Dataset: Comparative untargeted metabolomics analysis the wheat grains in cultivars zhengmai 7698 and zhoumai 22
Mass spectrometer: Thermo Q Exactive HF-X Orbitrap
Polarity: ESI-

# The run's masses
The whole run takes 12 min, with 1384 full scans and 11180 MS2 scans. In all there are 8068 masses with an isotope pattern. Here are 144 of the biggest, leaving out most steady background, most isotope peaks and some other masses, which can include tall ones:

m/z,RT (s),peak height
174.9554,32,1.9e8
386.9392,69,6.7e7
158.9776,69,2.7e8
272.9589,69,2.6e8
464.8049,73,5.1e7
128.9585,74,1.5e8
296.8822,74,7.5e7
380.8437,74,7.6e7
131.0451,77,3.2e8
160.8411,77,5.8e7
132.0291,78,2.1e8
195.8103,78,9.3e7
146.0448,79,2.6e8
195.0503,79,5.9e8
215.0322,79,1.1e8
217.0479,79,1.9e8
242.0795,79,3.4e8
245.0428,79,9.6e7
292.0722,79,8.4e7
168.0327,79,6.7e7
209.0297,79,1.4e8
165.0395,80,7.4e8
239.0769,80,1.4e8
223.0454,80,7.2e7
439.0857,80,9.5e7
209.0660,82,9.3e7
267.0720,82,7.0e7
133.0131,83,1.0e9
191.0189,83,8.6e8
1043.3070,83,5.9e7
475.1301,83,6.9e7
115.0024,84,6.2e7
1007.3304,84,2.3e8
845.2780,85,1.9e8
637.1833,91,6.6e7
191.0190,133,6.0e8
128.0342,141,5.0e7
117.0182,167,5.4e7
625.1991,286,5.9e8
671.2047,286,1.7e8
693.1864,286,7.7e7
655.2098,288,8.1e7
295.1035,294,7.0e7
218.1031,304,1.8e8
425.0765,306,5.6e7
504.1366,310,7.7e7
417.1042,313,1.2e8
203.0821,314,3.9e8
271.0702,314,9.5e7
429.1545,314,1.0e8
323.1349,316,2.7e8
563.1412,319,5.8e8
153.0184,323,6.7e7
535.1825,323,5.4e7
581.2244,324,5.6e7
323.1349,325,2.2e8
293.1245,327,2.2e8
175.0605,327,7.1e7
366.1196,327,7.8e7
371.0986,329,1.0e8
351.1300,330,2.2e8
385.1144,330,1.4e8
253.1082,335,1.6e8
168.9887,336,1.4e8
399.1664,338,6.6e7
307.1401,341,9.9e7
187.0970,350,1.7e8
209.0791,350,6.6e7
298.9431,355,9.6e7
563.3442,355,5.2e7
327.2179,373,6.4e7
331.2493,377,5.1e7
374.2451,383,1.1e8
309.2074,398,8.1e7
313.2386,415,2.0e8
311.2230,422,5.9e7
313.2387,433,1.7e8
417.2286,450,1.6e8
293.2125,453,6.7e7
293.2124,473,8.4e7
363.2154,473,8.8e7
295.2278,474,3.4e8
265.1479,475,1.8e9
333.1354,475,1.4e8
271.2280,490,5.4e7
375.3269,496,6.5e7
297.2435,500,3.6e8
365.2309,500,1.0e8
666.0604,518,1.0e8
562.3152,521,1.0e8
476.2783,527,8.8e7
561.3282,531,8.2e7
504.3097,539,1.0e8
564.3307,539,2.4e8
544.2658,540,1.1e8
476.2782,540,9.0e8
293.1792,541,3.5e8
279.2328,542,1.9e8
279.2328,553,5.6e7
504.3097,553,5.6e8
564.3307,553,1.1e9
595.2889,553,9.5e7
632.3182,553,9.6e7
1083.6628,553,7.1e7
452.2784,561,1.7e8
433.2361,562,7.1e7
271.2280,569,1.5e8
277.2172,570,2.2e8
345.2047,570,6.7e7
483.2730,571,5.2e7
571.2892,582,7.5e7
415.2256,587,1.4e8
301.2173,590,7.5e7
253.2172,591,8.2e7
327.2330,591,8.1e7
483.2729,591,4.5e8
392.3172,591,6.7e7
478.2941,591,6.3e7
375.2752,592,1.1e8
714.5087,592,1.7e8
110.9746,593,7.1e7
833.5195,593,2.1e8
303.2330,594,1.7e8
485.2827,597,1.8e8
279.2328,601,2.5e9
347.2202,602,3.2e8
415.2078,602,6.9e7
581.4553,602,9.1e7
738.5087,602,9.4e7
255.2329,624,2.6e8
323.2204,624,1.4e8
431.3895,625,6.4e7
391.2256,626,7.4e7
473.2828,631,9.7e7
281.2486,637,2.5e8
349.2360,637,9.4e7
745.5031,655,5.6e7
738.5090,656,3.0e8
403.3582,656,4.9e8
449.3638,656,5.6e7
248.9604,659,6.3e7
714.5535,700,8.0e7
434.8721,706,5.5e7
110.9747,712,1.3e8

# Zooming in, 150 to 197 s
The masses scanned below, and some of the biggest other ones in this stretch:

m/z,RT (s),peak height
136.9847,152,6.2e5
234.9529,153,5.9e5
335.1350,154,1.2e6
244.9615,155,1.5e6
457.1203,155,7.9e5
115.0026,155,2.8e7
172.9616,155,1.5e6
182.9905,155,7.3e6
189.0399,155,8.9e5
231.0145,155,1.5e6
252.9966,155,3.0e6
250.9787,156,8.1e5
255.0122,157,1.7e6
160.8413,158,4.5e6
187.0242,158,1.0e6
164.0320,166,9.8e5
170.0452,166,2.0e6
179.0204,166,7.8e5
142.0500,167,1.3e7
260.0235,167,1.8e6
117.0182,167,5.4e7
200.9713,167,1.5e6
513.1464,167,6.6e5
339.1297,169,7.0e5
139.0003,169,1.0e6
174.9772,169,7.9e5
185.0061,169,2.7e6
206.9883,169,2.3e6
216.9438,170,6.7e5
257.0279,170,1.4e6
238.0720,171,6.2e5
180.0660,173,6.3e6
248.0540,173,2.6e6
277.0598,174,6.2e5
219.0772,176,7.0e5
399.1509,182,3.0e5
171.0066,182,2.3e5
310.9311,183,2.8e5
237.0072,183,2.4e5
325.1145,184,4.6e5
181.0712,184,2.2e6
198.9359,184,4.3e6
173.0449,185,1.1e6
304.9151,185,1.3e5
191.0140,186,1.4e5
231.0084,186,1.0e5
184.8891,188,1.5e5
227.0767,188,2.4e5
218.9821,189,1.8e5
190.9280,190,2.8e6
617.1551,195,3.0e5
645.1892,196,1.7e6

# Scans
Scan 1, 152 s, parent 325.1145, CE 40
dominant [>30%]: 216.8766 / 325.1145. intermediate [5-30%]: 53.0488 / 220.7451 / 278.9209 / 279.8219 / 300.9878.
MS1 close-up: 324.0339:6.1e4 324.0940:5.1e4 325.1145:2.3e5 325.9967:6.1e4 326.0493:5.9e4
Ion formula probably C12H21O10-. A better scan would help confirm this. Much of the strong signal is not assigned to this ion.

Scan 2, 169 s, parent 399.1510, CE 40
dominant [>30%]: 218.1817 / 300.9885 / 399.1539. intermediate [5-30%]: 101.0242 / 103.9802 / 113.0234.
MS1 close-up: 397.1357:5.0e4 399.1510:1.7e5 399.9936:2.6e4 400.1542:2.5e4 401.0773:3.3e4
Ion formula probably C15H27O12-. Much of the strong signal is not assigned to this ion.

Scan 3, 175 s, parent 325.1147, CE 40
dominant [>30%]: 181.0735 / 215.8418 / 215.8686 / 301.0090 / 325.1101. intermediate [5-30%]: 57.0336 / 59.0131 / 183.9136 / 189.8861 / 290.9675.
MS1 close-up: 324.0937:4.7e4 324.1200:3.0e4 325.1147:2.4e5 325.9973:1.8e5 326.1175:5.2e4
Ion formula probably C12H21O10-. A better scan would help confirm this. Much of the strong signal is not assigned to this ion.

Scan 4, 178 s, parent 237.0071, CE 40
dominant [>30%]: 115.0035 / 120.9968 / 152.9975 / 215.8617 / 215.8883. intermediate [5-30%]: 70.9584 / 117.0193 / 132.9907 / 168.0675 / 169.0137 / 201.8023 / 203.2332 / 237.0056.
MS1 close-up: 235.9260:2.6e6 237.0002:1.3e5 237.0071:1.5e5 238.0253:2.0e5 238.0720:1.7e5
The ion is C7H9O7S-. A better scan would help confirm this. Much of the strong signal is not assigned to this ion. The spectrum may be mixed.

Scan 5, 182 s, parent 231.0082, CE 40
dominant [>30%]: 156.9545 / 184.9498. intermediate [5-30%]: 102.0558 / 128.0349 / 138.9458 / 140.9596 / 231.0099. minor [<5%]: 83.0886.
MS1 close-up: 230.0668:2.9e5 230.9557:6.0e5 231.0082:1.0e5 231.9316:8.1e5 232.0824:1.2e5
Likely inorganic or metal-containing ion. (p = 0.80) The spectrum may be mixed.

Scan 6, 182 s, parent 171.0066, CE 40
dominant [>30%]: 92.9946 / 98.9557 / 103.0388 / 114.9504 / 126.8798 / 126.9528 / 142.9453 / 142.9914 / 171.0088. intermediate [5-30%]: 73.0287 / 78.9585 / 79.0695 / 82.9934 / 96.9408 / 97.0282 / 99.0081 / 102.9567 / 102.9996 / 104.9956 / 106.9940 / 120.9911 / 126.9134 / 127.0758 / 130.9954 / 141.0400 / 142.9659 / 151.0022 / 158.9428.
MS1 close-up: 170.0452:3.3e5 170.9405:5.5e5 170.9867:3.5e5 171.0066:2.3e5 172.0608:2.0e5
Formula: undetermined. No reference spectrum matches. The spectrum may be mixed.

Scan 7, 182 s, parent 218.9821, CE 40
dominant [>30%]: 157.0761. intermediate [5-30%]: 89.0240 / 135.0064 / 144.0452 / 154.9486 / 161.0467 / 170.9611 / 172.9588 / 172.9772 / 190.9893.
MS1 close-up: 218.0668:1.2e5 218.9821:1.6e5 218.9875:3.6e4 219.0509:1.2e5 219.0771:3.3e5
Formula: undetermined. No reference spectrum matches. The spectrum may be mixed.

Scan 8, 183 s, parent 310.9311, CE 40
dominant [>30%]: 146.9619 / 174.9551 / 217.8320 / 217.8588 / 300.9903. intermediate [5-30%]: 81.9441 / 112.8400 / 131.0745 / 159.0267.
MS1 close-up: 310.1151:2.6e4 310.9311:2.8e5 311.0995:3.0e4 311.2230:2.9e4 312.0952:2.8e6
Likely inorganic or metal-containing ion. (p = 0.65)

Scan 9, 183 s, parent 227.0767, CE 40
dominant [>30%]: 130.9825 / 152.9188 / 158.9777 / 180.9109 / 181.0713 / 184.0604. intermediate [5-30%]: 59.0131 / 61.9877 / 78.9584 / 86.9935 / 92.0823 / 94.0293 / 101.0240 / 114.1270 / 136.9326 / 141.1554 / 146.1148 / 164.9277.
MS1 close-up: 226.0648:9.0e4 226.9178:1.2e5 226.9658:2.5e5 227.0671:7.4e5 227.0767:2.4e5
Ion formula probably C7H15O8-. Another ion of the same compound would help confirm this. Much of the strong signal is not assigned to this ion. The spectrum may be mixed.

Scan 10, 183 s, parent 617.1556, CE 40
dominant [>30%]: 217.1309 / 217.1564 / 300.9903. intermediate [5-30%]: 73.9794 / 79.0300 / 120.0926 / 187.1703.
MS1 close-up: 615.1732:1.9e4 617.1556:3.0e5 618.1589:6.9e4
Ion formula probably C26H35O13P2-. A better scan would help confirm this. Much of the strong signal is not assigned to this ion.

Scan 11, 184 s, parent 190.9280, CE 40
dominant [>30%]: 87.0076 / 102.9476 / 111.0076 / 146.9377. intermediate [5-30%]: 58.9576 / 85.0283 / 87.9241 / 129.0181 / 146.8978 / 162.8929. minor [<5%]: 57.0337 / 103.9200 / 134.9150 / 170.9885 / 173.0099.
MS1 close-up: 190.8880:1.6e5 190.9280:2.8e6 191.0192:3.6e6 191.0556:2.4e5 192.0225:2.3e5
Likely inorganic or metal-containing ion. (p = 0.80) The spectrum may be mixed.

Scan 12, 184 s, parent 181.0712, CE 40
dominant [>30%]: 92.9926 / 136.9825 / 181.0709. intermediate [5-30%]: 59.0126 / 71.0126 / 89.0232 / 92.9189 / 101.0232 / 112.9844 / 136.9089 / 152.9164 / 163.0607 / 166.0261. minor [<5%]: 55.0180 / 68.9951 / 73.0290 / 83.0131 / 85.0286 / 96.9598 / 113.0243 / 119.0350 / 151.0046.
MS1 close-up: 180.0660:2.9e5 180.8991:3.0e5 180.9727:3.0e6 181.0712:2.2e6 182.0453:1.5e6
Ion formula probably C6H13O6-. Much of the strong signal is not assigned to this ion. The spectrum may be mixed.

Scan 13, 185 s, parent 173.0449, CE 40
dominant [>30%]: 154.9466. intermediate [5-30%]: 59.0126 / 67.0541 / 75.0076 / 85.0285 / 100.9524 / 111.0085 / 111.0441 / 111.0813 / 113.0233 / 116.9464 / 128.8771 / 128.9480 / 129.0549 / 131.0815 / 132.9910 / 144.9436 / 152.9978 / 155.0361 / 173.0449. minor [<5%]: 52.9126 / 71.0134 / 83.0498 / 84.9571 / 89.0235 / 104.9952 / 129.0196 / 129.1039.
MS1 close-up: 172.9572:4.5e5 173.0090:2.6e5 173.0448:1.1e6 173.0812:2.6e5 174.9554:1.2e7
Ion formula probably C7H9O5-. The spectrum may be mixed.

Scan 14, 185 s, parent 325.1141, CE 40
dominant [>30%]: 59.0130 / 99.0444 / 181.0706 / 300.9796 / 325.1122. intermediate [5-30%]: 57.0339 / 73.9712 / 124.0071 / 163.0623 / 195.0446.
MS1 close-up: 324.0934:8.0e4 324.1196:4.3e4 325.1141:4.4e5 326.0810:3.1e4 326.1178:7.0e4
Ion formula probably C12H21O10-. A better scan would help confirm this. (p = 0.79).
Peak assignments:
  m/z 57.0339 C3H5O-
  m/z 59.0130 C2H3O2-
  m/z 99.0444 C5H7O2-
  m/z 181.0706 C6H13O6-
  m/z 325.1122 precursor

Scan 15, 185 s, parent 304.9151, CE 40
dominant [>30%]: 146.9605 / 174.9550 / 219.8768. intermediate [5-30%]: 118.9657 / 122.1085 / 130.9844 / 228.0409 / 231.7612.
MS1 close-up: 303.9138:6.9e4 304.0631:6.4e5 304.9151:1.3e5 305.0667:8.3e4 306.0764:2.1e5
Likely inorganic or metal-containing ion. (p = 0.80) The spectrum may be mixed.

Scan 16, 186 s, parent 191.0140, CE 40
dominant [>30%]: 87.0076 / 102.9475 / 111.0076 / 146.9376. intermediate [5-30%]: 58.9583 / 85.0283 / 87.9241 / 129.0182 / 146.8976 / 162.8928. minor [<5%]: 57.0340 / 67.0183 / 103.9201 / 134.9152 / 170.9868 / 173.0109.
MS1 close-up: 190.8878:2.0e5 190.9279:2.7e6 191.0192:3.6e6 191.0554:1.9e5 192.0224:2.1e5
Formula: undetermined. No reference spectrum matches. The spectrum may be mixed.

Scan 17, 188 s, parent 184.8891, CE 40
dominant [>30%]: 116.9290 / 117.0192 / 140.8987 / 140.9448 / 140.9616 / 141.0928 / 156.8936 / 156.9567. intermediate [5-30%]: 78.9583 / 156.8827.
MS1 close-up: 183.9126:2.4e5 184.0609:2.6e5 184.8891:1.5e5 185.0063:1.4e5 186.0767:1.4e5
Likely inorganic or metal-containing ion. (p = 0.80) The spectrum may be mixed.

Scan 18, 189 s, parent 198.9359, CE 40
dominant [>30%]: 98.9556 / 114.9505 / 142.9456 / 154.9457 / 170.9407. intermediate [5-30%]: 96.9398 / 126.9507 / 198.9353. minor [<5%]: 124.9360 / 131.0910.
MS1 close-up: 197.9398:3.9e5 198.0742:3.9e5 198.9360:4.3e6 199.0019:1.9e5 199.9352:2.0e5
Likely inorganic or metal-containing ion. (p = 0.80)

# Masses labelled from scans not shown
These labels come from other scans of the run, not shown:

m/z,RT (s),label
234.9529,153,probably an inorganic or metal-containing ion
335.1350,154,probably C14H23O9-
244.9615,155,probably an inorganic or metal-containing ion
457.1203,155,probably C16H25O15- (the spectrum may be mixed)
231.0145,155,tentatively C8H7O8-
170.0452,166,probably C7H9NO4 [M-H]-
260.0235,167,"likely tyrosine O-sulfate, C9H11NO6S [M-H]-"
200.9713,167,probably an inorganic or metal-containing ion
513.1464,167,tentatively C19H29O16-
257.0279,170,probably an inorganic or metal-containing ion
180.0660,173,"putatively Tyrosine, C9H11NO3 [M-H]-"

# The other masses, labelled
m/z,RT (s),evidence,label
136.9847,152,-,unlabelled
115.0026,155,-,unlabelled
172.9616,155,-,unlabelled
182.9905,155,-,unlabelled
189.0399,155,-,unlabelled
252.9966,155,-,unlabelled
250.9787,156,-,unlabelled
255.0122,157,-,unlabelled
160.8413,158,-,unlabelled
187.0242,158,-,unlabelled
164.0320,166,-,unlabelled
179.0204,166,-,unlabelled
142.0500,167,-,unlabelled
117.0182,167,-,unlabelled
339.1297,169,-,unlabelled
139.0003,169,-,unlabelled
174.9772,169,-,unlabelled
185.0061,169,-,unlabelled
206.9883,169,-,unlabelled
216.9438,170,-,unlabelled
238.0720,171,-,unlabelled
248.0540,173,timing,probably [M-H+HCOONa]- of the molecule that gives 180.0660 (putatively Tyrosine)
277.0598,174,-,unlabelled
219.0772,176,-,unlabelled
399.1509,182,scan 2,tentatively C15H27O12- (the spectrum may be mixed)
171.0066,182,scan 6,unlabelled
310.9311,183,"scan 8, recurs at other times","probably an inorganic or metal-containing ion (perhaps background, or a peak's tail)"
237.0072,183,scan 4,probably C7H9O7S- (the spectrum may be mixed)
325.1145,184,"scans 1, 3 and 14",tentatively C12H21O10- (the spectrum may be mixed)
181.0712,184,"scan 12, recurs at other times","tentatively C6H13O6- (the spectrum may be mixed) (perhaps background, or a peak's tail)"
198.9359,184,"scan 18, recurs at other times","probably an inorganic or metal-containing ion (perhaps background, or a peak's tail)"
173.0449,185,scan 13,tentatively C7H9O5- (the spectrum may be mixed)
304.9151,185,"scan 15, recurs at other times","probably an inorganic or metal-containing ion (perhaps background, or a peak's tail)"
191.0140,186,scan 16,unlabelled
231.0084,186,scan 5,probably an inorganic or metal-containing ion
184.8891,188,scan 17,probably an inorganic or metal-containing ion
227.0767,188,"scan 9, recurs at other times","tentatively C7H15O8- (the spectrum may be mixed) (perhaps background, or a peak's tail)"
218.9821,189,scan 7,unlabelled
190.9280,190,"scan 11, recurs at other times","probably an inorganic or metal-containing ion (perhaps background, or a peak's tail)"
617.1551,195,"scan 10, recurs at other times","tentatively C26H35O13P2- (the spectrum may be mixed) (perhaps background, or a peak's tail)"
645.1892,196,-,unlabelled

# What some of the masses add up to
- At 173 s, 2 masses probably come from one molecule, putatively Tyrosine (C9H11NO3): 180.0660 [M-H]- and 248.0540 [M-H+HCOONa]-.